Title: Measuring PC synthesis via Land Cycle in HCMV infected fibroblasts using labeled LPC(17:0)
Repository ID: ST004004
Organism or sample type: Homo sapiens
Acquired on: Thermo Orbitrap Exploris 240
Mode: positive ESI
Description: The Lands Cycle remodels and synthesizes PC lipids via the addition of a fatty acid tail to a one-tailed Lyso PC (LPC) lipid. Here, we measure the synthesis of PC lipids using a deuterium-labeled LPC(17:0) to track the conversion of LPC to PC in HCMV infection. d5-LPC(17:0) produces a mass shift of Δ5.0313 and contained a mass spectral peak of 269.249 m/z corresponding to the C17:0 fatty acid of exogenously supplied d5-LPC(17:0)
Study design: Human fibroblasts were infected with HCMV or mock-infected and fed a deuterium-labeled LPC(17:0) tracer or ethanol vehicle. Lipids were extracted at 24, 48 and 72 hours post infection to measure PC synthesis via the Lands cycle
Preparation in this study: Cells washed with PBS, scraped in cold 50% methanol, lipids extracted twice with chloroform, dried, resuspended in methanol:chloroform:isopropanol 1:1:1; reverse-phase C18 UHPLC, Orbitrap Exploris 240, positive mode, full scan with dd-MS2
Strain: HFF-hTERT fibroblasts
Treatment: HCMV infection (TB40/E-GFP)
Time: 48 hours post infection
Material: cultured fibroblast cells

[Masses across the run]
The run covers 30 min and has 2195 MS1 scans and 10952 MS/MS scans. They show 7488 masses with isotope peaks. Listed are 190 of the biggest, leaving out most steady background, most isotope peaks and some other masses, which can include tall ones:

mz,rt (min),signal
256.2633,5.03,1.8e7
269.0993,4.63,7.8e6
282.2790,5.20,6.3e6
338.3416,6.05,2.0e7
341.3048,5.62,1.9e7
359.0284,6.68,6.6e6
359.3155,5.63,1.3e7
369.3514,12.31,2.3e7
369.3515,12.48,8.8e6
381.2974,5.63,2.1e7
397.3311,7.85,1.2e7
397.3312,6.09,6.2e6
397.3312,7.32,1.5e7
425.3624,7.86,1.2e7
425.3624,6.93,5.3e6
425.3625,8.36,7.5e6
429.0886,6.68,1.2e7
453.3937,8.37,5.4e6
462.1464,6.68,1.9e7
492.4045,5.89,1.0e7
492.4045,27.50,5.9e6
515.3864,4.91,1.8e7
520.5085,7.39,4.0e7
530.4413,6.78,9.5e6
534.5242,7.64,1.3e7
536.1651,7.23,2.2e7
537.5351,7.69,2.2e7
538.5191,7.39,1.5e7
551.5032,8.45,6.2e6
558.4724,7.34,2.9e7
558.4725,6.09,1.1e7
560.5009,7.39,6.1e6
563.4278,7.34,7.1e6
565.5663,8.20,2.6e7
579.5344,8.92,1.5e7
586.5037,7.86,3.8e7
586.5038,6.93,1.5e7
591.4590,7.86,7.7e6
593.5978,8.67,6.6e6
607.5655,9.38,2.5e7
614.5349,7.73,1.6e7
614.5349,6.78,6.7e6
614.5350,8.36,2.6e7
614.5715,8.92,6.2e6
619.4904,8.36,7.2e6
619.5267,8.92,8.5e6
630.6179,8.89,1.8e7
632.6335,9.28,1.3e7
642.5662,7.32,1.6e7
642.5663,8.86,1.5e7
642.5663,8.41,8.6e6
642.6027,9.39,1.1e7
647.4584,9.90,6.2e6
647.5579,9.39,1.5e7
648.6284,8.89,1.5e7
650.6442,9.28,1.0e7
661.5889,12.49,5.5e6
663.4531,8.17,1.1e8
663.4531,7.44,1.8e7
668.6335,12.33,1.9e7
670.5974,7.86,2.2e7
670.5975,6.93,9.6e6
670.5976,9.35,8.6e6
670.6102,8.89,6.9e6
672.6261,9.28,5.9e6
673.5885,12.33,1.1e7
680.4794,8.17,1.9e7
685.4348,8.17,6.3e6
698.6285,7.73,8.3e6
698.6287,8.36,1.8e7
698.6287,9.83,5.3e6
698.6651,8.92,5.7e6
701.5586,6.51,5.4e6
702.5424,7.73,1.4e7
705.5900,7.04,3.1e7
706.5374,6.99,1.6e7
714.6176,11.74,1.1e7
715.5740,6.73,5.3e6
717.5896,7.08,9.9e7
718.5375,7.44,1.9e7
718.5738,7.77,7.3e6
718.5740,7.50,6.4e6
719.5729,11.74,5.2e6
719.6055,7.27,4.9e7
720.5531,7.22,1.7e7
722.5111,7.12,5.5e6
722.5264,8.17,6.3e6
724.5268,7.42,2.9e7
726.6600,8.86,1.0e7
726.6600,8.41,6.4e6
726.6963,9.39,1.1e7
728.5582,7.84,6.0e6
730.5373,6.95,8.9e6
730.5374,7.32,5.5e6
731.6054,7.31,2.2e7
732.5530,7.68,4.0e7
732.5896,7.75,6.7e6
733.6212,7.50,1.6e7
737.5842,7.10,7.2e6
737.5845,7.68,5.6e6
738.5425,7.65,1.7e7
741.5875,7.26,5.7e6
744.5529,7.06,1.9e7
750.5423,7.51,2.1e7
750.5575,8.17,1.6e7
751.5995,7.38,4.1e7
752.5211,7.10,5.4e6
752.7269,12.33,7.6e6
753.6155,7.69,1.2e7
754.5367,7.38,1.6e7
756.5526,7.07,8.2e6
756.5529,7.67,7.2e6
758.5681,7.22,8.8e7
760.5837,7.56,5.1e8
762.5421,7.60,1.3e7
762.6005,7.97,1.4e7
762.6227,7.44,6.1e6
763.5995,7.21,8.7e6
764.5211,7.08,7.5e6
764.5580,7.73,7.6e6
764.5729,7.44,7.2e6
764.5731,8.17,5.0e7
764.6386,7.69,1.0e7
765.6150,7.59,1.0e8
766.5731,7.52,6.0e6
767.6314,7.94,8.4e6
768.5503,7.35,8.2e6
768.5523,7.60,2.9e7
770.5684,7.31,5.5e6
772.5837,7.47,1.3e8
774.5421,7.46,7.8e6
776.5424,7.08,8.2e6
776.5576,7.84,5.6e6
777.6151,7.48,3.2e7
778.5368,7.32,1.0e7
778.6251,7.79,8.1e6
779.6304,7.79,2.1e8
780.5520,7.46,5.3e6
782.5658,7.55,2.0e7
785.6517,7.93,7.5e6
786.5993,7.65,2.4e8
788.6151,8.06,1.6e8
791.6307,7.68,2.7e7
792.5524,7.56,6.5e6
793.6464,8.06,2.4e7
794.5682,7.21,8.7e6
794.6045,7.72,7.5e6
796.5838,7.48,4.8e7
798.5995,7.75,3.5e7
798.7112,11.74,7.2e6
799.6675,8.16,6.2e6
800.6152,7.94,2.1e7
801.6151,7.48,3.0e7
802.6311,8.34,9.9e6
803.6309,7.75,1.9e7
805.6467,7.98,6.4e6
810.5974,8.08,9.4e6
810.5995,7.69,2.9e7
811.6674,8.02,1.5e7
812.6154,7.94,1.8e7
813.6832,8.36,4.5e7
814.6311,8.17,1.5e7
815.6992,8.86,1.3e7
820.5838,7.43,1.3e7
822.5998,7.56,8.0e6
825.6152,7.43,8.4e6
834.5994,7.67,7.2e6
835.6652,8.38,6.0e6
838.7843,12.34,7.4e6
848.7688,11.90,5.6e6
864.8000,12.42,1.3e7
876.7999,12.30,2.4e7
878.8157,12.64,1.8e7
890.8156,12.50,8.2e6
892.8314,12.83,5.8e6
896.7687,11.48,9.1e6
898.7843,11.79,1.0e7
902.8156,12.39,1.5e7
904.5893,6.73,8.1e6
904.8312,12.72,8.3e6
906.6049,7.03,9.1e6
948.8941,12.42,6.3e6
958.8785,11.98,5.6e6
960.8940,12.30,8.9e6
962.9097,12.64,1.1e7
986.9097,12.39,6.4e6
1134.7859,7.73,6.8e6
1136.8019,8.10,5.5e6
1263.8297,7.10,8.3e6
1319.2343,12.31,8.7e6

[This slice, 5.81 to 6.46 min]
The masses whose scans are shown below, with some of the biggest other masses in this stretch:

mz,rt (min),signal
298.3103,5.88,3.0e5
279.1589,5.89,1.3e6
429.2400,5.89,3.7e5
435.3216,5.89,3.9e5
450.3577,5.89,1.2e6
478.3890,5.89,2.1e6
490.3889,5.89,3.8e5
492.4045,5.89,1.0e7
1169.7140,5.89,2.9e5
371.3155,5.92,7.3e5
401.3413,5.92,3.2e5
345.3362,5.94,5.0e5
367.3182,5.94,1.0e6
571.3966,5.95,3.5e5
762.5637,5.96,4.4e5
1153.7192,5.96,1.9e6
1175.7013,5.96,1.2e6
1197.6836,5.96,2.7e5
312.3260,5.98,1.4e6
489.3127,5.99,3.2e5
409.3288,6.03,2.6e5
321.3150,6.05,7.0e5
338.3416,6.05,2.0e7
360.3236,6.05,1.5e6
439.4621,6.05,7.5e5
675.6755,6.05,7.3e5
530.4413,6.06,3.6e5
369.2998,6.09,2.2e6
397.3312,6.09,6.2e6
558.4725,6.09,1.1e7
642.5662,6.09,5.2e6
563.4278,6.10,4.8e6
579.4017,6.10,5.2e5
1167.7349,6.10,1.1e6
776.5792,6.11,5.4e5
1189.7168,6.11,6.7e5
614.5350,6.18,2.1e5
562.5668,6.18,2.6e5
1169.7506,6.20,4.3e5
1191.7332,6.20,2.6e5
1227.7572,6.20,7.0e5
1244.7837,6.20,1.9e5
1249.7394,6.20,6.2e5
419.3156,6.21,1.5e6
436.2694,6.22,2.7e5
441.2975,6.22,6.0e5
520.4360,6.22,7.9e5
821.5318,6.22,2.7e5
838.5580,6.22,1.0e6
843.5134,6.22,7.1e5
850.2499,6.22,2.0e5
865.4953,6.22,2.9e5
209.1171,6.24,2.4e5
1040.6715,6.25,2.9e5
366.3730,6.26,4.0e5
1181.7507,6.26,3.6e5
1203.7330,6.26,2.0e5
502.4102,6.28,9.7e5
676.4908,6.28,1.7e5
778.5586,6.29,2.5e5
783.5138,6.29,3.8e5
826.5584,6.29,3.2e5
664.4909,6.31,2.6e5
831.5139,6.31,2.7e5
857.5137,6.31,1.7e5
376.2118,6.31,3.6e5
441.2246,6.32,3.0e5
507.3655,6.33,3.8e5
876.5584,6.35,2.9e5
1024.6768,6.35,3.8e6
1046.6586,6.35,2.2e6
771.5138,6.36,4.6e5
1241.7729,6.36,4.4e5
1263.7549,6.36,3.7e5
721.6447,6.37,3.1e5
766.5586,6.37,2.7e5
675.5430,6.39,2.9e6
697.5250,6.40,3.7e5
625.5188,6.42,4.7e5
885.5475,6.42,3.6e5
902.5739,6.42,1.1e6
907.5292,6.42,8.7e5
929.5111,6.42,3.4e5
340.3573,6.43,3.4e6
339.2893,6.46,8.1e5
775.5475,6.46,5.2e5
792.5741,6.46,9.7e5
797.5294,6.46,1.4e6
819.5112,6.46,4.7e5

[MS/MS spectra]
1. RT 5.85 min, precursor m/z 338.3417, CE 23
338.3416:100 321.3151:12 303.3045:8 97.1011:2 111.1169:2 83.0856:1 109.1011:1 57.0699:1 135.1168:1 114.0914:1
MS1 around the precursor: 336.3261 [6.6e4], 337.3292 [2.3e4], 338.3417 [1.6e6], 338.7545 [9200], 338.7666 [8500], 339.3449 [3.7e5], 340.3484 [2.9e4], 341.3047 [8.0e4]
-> Composition C22H44NO+; not identified further. Class: Fatty Acyls.
Fragment ions:
  m/z 338.3416 C22H44NO+ precursor
  m/z 321.3151 C22H41O+
  m/z 303.3045 C22H39+
  m/z 135.1168 C10H15+
  m/z 114.0914 C6H12NO+
  m/z 111.1169 C8H15+
  m/z 109.1011 C8H13+
  m/z 97.1011 C7H13+
  m/z 83.0856 C6H11+
  m/z 57.0699 C4H9+

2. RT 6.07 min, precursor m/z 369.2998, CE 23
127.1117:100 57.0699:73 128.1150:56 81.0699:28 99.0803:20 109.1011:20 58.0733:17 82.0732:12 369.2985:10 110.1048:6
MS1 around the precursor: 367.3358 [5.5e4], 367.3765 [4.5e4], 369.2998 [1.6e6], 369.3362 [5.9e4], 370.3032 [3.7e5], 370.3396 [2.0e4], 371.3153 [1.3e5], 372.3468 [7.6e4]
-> Composition C22H41O4+; not identified further. Class: Fatty Acyls. Possibly formed in the source.
Fragment ions:
  m/z 369.2985 C22H41O4+ precursor
  m/z 127.1117 C8H15O+
  m/z 109.1011 C8H13+
  m/z 99.0803 C6H11O+
  m/z 81.0699 C6H9+
  m/z 57.0699 C4H9+

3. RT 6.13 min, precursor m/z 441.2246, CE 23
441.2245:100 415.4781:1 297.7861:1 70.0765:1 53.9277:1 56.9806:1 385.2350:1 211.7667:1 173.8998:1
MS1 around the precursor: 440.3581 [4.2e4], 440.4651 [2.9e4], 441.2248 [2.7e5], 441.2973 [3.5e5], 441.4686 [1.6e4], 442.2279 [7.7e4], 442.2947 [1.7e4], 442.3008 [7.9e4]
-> Ion formula probably C24H34NaO6+. A better scan would help confirm this. The spectrum may be mixed.

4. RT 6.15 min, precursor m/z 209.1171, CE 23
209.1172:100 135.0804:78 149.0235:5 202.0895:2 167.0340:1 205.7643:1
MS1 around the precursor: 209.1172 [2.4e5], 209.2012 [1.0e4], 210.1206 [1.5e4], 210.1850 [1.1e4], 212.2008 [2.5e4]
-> Likely formula C12H16O3 ([M+H]+, ion C12H17O3+).
Possible structures for C12H16O3 [M+H]+ (probability):
  ethyl 2-(4-methoxyphenyl)propanoate, CCOC(=O)C(C)c1ccc(OC)cc1: 0.13
  something else: 0.87
Fragment ions:
  m/z 209.1172 C12H17O3+ precursor
  m/z 135.0804 C9H11O+

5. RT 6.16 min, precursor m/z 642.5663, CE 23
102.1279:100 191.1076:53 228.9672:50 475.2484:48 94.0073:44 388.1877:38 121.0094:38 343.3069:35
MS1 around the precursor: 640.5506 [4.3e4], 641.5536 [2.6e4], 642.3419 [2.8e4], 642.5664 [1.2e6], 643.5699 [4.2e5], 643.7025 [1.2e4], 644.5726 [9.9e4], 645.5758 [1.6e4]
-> Ion formula probably C38H76NO6+. Some main peaks are unassigned, so the spectrum may be mixed.

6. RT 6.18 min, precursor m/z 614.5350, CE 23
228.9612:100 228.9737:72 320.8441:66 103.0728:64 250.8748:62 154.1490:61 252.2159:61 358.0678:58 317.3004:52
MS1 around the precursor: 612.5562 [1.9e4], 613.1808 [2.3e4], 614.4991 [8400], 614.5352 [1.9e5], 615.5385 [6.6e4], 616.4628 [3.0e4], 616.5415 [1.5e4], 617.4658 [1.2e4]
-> Composition C36H72NO6+; not identified further. A better scan would help confirm this. Some main peaks are unassigned, so the spectrum may be mixed.

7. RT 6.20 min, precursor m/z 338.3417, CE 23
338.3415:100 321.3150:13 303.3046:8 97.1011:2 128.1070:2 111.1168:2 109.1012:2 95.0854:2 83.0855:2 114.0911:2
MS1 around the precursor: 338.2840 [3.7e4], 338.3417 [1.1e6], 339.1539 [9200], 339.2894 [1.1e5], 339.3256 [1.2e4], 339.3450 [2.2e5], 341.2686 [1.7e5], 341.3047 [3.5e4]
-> Likely formula C22H43NO ([M+H]+, ion C22H44NO+). Class: Fatty Acyls.
Fragment ions:
  m/z 338.3415 C22H44NO+ precursor
  m/z 321.3150 C22H41O+
  m/z 303.3046 C22H39+
  m/z 128.1070 C7H14NO+
  m/z 114.0911 C6H12NO+
  m/z 111.1168 C8H15+
  m/z 109.1012 C8H13+
  m/z 97.1011 C7H13+
  m/z 95.0854 C7H11+
  m/z 83.0855 C6H11+

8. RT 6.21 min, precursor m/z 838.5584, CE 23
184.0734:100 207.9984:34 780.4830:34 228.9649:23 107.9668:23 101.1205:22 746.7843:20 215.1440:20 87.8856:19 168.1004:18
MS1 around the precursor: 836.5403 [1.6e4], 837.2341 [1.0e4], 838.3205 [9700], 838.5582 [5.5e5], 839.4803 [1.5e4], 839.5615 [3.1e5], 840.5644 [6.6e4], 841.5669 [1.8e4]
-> Ion formula probably C46H81NO10P+.
Fragment ions:
  m/z 780.4830 C42H71NO10P+
  m/z 215.1440 C15H19O+
  m/z 184.0734 C5H15NO4P+

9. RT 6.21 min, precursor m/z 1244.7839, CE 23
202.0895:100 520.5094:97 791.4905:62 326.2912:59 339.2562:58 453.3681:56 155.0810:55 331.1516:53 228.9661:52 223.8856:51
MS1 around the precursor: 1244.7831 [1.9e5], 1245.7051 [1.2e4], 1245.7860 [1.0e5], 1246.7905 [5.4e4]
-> Composition C60H114N3O23+; not identified further. This ion alone may not settle the call.

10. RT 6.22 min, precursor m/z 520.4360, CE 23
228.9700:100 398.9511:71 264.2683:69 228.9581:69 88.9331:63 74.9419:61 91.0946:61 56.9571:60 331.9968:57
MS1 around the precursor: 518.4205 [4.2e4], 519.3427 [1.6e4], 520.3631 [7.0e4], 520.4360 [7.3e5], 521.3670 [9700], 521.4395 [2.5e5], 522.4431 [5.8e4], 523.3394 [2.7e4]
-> Ion formula probably C32H58NO4+. A better scan would help confirm this. Some main peaks are unassigned, so the spectrum may be mixed.

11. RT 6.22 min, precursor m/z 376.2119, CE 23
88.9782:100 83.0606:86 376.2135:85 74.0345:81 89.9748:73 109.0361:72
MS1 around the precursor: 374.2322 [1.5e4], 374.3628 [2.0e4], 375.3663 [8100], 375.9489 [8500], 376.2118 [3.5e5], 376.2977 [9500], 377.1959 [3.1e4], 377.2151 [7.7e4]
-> Ion formula probably C21H30NO5+. This ion alone may not settle the call. Some main peaks are unassigned, so the spectrum may be mixed.

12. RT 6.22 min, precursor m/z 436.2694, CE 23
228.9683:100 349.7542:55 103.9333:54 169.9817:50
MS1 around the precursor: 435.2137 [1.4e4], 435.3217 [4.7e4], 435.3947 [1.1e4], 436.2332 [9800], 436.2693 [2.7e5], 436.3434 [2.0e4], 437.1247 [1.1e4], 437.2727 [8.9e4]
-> Ion formula probably C24H38NO6+. This ion alone may not settle the call. Some main peaks are unassigned, so the spectrum may be mixed.

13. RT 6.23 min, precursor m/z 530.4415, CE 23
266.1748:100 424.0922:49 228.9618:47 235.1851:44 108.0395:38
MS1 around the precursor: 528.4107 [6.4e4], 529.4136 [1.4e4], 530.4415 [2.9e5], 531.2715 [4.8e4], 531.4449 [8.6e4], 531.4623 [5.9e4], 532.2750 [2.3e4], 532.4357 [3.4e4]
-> Composition C30H60NO6+; not identified further. A better scan would help confirm this. Some main peaks are unassigned, so the spectrum may be mixed.

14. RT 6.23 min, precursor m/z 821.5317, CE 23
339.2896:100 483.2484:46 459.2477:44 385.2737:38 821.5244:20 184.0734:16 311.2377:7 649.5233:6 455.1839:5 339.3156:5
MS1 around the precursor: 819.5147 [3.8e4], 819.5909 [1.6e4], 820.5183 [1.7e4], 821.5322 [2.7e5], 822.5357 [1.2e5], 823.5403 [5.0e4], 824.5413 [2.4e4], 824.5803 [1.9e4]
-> Likely formula C46H77O10P ([M+H]+, ion C46H78O10P+). Class: Glycerophospholipids.
Fragment ions:
  m/z 821.5244 C46H78O10P+ precursor
  m/z 455.1839 C22H32O8P+
  m/z 385.2737 C25H37O3+
  m/z 339.2896 C21H39O3+
  m/z 311.2377 C22H31O+

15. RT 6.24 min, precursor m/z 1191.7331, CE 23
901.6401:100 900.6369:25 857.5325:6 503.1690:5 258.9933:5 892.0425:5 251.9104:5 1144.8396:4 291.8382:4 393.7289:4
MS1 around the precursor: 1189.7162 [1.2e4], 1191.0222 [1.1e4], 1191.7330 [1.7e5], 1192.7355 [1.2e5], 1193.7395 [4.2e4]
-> [M+Na]+ of C58H108N2O21; a weak lead is GM3 d18:0/17:0, CCCCCCCCCCCCCCCCC(=O)NC(COC1OC(CO)C(OC2OC(CO)C(O)C(OC3(C(=O)O)CC(O)C(NC(C)=O)C(C(O)C(O)CO)O3)C2O)C(O)C1O)C(O)CCCCCCCCCCCCCCC or something close to it. Class: Sphingolipids. This ion alone may not settle the call.
Fragment ions:
  m/z 901.6401 C51H90NaO11+
  m/z 900.6369 C47H91NNaO13+
  m/z 857.5325 C42H78N2NaO14+

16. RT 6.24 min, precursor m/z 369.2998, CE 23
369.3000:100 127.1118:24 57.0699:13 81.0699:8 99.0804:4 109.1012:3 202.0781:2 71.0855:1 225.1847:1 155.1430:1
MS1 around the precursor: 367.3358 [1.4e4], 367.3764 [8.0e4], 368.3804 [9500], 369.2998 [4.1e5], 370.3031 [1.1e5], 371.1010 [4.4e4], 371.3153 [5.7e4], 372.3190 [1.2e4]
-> Ion formula probably C22H41O4+.
Fragment ions:
  m/z 369.3000 C22H41O4+ precursor
  m/z 225.1847 C14H25O2+
  m/z 155.1430 C10H19O+
  m/z 127.1118 C8H15O+
  m/z 109.1012 C8H13+
  m/z 99.0804 C6H11O+
  m/z 81.0699 C6H9+
  m/z 71.0855 C5H11+
  m/z 57.0699 C4H9+

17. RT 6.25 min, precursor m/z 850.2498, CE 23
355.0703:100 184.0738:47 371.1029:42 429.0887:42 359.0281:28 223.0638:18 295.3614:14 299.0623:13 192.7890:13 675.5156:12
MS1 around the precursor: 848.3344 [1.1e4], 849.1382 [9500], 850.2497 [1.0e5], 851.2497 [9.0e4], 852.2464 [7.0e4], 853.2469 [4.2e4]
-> Reads as siloxane background ion.

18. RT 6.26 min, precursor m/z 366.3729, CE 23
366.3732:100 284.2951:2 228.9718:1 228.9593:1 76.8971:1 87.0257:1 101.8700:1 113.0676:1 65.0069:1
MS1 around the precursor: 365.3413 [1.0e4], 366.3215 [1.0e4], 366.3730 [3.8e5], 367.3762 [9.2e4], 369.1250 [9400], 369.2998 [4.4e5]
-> Ion formula probably C24H48NO+.

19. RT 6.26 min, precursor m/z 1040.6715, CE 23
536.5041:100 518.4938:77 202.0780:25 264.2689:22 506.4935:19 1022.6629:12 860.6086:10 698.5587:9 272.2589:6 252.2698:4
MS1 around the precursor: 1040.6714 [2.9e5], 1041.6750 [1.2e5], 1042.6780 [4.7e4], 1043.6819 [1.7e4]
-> Likely formula C52H97NO19 ([M+H]+, ion C52H98NO19+).
Fragment ions:
  m/z 1022.6629 C52H96NO18+
  m/z 860.6086 C46H86NO13+
  m/z 518.4938 C34H64NO2+
  m/z 506.4935 C33H64NO2+
  m/z 272.2589 C16H34NO2+
  m/z 264.2689 C18H34N+
  m/z 202.0780 C16H10+•

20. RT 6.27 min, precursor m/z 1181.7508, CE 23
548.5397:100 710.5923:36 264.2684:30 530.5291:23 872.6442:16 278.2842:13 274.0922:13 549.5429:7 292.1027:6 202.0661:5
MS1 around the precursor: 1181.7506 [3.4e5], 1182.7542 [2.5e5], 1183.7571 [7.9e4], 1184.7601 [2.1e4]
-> Likely formula C59H108N2O21 ([M+H]+, ion C59H109N2O21+). Some main peaks are unassigned, so the spectrum may be mixed.

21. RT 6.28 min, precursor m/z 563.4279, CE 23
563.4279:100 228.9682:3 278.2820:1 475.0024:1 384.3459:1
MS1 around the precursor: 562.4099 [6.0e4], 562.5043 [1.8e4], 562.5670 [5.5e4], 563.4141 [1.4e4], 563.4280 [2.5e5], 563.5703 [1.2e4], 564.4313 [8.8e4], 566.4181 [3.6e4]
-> Ion formula probably C32H60NaO6+. This ion alone may not settle the call.

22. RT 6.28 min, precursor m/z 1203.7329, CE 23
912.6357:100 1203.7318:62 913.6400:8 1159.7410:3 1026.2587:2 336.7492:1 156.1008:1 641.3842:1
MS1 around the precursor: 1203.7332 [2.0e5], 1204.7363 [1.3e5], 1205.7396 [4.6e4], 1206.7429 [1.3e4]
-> Appears at about the same time as scan 20, and together they fit one molecule, C59H108N2O21, as [M+H]+ there and [M+Na]+ here. So this ion is probably C59H108N2NaO21+.
Fragment ions:
  m/z 1203.7318 C59H108N2NaO21+ precursor
  m/z 912.6357 C48H91NNaO13+

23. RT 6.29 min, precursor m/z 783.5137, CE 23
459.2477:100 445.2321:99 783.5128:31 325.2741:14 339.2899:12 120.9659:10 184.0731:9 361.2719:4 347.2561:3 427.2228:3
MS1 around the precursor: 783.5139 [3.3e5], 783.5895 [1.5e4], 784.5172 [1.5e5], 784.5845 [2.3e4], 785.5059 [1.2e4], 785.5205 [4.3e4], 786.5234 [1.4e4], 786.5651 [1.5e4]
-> Ion formula probably C41H77NaO10P+.
Fragment ions:
  m/z 783.5128 C41H77NaO10P+ precursor
  m/z 459.2477 C21H41NaO7P+
  m/z 445.2321 C20H39NaO7P+
  m/z 339.2899 C21H39O3+
  m/z 325.2741 C20H37O3+

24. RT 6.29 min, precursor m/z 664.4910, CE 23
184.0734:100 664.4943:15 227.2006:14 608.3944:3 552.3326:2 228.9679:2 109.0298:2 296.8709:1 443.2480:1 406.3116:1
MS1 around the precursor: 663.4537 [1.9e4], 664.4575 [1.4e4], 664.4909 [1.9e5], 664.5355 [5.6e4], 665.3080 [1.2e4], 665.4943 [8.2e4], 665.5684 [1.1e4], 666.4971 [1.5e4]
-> [M+H]+ of PC 27:0, C35H70NO8P (rule-based lipid annotation). Only the total of carbons and double bonds is known.
Fragment ions:
  m/z 664.4943 C35H71NO8P+ precursor
  m/z 227.2006 C14H27O2+
  m/z 184.0734 C5H15NO4P+

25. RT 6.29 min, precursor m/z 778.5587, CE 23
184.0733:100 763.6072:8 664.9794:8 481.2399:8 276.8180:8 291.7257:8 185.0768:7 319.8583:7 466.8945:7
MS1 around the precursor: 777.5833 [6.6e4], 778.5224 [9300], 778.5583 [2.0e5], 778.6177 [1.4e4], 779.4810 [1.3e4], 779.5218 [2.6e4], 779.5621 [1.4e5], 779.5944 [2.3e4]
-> Ion formula probably C41H81NO10P+. Class: Glycerophospholipids.
Fragment ions:
  m/z 184.0733 C5H15NO4P+

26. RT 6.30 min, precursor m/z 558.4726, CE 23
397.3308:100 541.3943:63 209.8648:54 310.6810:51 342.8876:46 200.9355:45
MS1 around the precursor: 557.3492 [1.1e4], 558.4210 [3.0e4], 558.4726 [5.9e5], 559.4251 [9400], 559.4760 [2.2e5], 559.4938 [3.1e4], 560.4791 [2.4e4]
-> Appears at about the same time as scan 21, and together they fit one molecule, C32H60O6, as [M+Na]+ there and [M+NH4]+ here. That would make the ion C32H64NO6+.

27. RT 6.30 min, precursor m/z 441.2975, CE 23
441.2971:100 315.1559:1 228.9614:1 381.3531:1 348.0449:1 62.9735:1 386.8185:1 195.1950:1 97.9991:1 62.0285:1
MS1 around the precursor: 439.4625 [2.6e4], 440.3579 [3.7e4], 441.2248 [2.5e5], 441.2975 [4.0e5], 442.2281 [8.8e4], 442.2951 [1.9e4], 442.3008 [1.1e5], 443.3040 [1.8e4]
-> Composition C26H42NaO4+; not identified further. This ion alone may not settle the call.

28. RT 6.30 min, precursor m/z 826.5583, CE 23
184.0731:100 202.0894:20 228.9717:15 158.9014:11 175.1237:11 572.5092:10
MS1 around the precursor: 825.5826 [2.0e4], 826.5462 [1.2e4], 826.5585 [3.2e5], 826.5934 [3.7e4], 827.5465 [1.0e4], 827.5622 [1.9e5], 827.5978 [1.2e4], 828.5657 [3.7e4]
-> Ion formula probably C45H81NO10P+. Class: Glycerophospholipids.
Fragment ions:
  m/z 184.0731 C5H15NO4P+

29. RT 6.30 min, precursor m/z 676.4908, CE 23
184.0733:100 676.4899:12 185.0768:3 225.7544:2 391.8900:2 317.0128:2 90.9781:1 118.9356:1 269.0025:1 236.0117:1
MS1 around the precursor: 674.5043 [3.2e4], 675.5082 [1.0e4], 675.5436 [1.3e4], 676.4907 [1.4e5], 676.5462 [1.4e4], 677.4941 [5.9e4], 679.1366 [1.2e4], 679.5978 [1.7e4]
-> [M+H]+ of PC 28:1, C36H70NO8P (rule-based lipid annotation). Only the total of carbons and double bonds is known.
Fragment ions:
  m/z 676.4899 C36H71NO8P+ precursor
  m/z 184.0733 C5H15NO4P+

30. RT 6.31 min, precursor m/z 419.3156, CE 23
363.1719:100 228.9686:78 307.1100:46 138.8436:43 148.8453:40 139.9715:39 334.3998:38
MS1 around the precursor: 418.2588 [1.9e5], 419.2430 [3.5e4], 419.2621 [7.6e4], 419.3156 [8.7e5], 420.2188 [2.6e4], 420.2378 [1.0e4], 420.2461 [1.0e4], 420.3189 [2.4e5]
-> Composition C26H43O4+; not identified further. A better scan would help confirm this. Some main peaks are unassigned, so the spectrum may be mixed.

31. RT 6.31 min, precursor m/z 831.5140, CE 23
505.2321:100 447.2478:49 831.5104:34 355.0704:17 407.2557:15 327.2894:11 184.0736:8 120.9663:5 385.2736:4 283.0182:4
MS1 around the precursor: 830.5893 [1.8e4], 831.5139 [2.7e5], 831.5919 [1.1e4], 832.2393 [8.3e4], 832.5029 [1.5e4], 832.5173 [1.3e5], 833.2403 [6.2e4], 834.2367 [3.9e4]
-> Ion formula probably C45H77NaO10P+.
Fragment ions:
  m/z 831.5104 C45H77NaO10P+ precursor
  m/z 505.2321 C25H39NaO7P+
  m/z 447.2478 C20H41NaO7P+
  m/z 385.2736 C25H37O3+
  m/z 327.2894 C20H39O3+

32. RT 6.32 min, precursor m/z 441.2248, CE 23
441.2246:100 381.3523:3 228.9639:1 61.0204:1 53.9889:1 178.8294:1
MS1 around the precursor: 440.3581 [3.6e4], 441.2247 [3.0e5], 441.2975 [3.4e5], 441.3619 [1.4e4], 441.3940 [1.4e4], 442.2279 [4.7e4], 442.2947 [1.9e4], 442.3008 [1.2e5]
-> Ion formula probably C24H34NaO6+. A better scan would help confirm this. The spectrum may be mixed.

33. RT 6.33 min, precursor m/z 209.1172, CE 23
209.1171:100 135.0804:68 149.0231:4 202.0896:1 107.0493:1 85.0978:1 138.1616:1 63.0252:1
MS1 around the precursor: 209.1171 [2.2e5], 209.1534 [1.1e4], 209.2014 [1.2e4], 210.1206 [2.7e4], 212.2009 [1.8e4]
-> Composition C12H17O3+; not identified further.
Fragment ions:
  m/z 209.1171 C12H17O3+ precursor
  m/z 135.0804 C9H11O+

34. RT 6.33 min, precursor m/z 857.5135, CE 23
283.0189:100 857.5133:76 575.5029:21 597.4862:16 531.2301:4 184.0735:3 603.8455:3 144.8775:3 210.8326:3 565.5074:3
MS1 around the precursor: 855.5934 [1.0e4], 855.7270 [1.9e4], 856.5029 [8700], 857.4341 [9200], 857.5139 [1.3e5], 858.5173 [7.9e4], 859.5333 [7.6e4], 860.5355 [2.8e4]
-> Likely formula C43H79O13P ([M+Na]+, ion C43H79NaO13P+). Class: Glycerophospholipids.
Fragment ions:
  m/z 857.5133 C43H79NaO13P+ precursor
  m/z 575.5029 C37H67O4+
  m/z 283.0189 C6H13NaO9P+

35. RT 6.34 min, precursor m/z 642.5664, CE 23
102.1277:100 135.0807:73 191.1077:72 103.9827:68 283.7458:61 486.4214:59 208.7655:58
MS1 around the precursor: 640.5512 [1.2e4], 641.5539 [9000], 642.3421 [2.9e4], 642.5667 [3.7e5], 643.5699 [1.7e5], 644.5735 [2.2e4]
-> Ion formula probably C38H76NO6+. A better scan would help confirm this. Some main peaks are unassigned, so the spectrum may be mixed.

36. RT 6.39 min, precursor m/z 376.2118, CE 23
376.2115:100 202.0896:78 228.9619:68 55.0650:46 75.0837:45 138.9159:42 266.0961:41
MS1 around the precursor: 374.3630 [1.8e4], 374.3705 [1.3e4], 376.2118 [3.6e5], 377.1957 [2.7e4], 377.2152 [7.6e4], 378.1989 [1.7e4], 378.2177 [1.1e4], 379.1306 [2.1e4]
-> Ion formula probably C21H30NO5+. This ion alone may not settle the call. Some main peaks are unassigned, so the spectrum may be mixed.

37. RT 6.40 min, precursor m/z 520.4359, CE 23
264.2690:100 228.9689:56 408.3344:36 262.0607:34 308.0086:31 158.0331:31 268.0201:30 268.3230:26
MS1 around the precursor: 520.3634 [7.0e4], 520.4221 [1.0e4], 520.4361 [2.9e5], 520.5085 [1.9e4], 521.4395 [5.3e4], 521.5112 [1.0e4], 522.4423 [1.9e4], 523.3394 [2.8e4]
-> Composition C32H58NO4+; not identified further. A better scan would help confirm this. Some main peaks are unassigned, so the spectrum may be mixed.

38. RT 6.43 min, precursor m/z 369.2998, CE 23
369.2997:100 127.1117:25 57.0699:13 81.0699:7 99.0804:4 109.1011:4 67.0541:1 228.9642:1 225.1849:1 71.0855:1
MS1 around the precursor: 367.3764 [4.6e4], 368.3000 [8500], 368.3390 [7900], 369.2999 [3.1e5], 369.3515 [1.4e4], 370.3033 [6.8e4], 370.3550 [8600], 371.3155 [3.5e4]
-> Composition C22H41O4+; not identified further. Class: Fatty Acyls. Possibly formed in the source.
Fragment ions:
  m/z 369.2997 C22H41O4+ precursor
  m/z 225.1849 C14H25O2+
  m/z 127.1117 C8H15O+
  m/z 109.1011 C8H13+
  m/z 99.0804 C6H11O+
  m/z 81.0699 C6H9+
  m/z 71.0855 C5H11+
  m/z 67.0541 C5H7+
  m/z 57.0699 C4H9+

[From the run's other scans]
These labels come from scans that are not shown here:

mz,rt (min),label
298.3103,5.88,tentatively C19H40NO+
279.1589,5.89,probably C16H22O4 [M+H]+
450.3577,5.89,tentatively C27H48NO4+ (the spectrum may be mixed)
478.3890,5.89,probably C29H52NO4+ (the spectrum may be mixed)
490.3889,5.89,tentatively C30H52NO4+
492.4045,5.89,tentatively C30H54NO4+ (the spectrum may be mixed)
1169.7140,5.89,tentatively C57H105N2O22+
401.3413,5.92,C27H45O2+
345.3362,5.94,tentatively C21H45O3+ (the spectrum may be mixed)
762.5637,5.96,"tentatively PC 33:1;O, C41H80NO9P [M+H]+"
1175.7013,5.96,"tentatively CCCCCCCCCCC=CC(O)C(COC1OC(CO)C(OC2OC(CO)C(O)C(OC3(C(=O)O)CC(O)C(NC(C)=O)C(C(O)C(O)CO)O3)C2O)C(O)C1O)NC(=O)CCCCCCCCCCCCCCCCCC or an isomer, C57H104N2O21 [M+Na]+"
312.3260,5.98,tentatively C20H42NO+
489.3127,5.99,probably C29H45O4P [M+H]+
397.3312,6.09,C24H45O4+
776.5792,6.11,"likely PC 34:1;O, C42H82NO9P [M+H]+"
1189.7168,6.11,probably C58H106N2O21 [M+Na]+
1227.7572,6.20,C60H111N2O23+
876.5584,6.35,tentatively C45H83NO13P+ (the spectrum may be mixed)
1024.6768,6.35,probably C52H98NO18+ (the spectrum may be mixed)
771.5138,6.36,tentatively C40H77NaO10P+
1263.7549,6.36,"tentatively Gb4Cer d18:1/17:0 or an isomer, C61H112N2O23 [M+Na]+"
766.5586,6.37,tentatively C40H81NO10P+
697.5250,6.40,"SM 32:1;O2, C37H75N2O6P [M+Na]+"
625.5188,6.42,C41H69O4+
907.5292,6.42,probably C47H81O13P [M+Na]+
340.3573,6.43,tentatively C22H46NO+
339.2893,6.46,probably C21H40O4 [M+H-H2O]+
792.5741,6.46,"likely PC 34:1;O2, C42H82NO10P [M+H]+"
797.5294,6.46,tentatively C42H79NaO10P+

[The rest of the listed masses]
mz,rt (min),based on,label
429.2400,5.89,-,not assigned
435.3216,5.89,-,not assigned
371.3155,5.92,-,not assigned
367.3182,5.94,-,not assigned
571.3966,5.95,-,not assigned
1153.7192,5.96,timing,probably [M+H]+ of the molecule that gives 1175.7013 (C57H104N2O21)
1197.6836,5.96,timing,probably [M+2Na-H]+ of the molecule that gives 1175.7013 (C57H104N2O21)
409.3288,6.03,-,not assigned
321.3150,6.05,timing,probably [M+H-NH3]+ of the molecule that gives 338.3416 (C22H43NO)
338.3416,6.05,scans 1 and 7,probably C22H43NO [M+H]+
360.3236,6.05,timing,probably [M+Na]+ of the molecule that gives 338.3416 (C22H43NO)
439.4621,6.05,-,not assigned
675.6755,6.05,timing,probably [2M+H]+ of the molecule that gives 338.3416 (C22H43NO)
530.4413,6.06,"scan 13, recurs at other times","probably C30H60NO6+ (the spectrum may be mixed) (perhaps background, or a peak's tail)"
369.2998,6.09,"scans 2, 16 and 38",C22H41O4+
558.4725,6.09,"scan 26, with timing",probably [M+NH4]+ of the molecule that gives 563.4278 (tentatively C32H60O6)
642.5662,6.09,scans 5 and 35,tentatively C38H76NO6+ (the spectrum may be mixed)
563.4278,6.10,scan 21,"tentatively C32H60NaO6+, which with 558.4725 and 579.4017 fits [M+Na]+ of C32H60O6"
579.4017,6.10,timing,probably [M+K]+ of the molecule that gives 563.4278 (tentatively C32H60O6)
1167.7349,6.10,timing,probably [M+H]+ of the molecule that gives 1189.7168 (C58H106N2O21)
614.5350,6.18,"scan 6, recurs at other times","probably C36H72NO6+ (the spectrum may be mixed) (perhaps background, or a peak's tail)"
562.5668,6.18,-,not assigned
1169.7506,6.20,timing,probably [M+H]+ of the molecule that gives 1191.7332 (tentatively GM3 d18:0/17:0 or an isomer)
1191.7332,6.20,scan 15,"tentatively GM3 d18:0/17:0 or an isomer, C58H108N2O21 [M+Na]+"
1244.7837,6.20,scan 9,probably C60H114N3O23+
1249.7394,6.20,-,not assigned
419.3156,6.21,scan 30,probably C26H43O4+ (the spectrum may be mixed)
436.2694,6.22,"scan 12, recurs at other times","tentatively C24H38NO6+ (the spectrum may be mixed) (perhaps background, or a peak's tail)"
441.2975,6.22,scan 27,probably C26H42NaO4+
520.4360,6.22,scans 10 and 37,tentatively C32H58NO4+ (the spectrum may be mixed)
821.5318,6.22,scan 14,probably C46H77O10P [M+H]+
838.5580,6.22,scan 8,tentatively C46H81NO10P+
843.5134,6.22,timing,probably [M+Na]+ of the molecule that gives 821.5318 (C46H77O10P)
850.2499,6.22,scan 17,probably a siloxane background ion
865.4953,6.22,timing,probably [M+2Na-H]+ of the molecule that gives 821.5318 (C46H77O10P)
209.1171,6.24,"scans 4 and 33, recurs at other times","probably C12H16O3 [M+H]+ (perhaps background, or a peak's tail)"
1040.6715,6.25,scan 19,probably C52H97NO19 [M+H]+
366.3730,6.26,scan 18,tentatively C24H48NO+
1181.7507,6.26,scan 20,probably C59H108N2O21 [M+H]+ (the spectrum may be mixed)
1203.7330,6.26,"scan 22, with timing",probably [M+Na]+ of the molecule that gives 1181.7507 (C59H108N2O21)
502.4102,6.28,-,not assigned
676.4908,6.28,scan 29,"PC 28:1, C36H70NO8P [M+H]+"
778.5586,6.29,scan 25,tentatively C41H81NO10P+
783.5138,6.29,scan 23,tentatively C41H77NaO10P+
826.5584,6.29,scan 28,tentatively C45H81NO10P+
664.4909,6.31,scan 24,"PC 27:0, C35H70NO8P [M+H]+"
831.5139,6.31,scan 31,tentatively C45H77NaO10P+
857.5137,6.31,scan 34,probably C43H79O13P [M+Na]+
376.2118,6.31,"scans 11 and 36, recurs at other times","tentatively C21H30NO5+ (the spectrum may be mixed) (perhaps background, or a peak's tail)"
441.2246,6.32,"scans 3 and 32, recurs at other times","tentatively C24H34NaO6+ (the spectrum may be mixed) (perhaps background, or a peak's tail)"
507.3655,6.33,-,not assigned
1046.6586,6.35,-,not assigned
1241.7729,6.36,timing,probably [M+H]+ of the molecule that gives 1263.7549 (tentatively Gb4Cer d18:1/17:0 or an isomer)
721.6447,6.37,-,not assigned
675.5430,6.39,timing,probably [M+H]+ of the molecule that gives 697.5250 (SM 32:1;O2)
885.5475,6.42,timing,probably [M+H]+ of the molecule that gives 907.5292 (C47H81O13P)
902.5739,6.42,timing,probably [M+NH4]+ of the molecule that gives 907.5292 (C47H81O13P)
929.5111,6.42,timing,probably [M+2Na-H]+ of the molecule that gives 907.5292 (C47H81O13P)
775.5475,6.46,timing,probably [M+H]+ of the molecule that gives 797.5294 (tentatively C42H79O10P)
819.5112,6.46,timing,probably [M+2Na-H]+ of the molecule that gives 797.5294 (tentatively C42H79O10P)

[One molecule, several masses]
- At 5.96 min, 3 masses probably come from one molecule, tentatively CCCCCCCCCCC=CC(O)C(COC1OC(CO)C(OC2OC(CO)C(O)C(OC3(C(=O)O)CC(O)C(NC(C)=O)C(C(O)C(O)CO)O3)C2O)C(O)C1O)NC(=O)CCCCCCCCCCCCCCCCCC or an isomer (C57H104N2O21): 1175.7013 [M+Na]+, 1153.7192 [M+H]+ and 1197.6836 [M+2Na-H]+.
- At 6.05 min, 4 masses probably come from one molecule, C22H43NO: 338.3416 [M+H]+, 360.3236 [M+Na]+, 675.6755 [2M+H]+ and 321.3150 [M+H-NH3]+.
- At 6.10 min, 3 masses probably come from one molecule, C32H60O6: 563.4278 [M+Na]+, 558.4725 [M+NH4]+ and 579.4017 [M+K]+.
- At 6.11 min, 2 masses probably come from one molecule, C58H106N2O21: 1189.7168 [M+Na]+ and 1167.7349 [M+H]+.
- At 6.20 min, 2 masses probably come from one molecule, tentatively GM3 d18:0/17:0 or an isomer (C58H108N2O21): 1191.7332 [M+Na]+ and 1169.7506 [M+H]+.
- At 6.22 min, 3 masses probably come from one molecule, C46H77O10P: 821.5318 [M+H]+, 843.5134 [M+Na]+ and 865.4953 [M+2Na-H]+.
- At 6.26 min, 2 masses probably come from one molecule, C59H108N2O21: 1181.7507 [M+H]+ and 1203.7330 [M+Na]+.
- At 6.36 min, 2 masses probably come from one molecule, tentatively Gb4Cer d18:1/17:0 or an isomer (C61H112N2O23): 1263.7549 [M+Na]+ and 1241.7729 [M+H]+.
- At 6.40 min, 2 masses probably come from one molecule, SM 32:1;O2 (C37H75N2O6P): 697.5250 [M+Na]+ and 675.5430 [M+H]+.
- At 6.42 min, 4 masses probably come from one molecule, C47H81O13P: 907.5292 [M+Na]+, 885.5475 [M+H]+, 902.5739 [M+NH4]+ and 929.5111 [M+2Na-H]+.
- At 6.46 min, 3 masses probably come from one molecule, C42H79O10P: 797.5294 [M+Na]+, 775.5475 [M+H]+ and 819.5112 [M+2Na-H]+.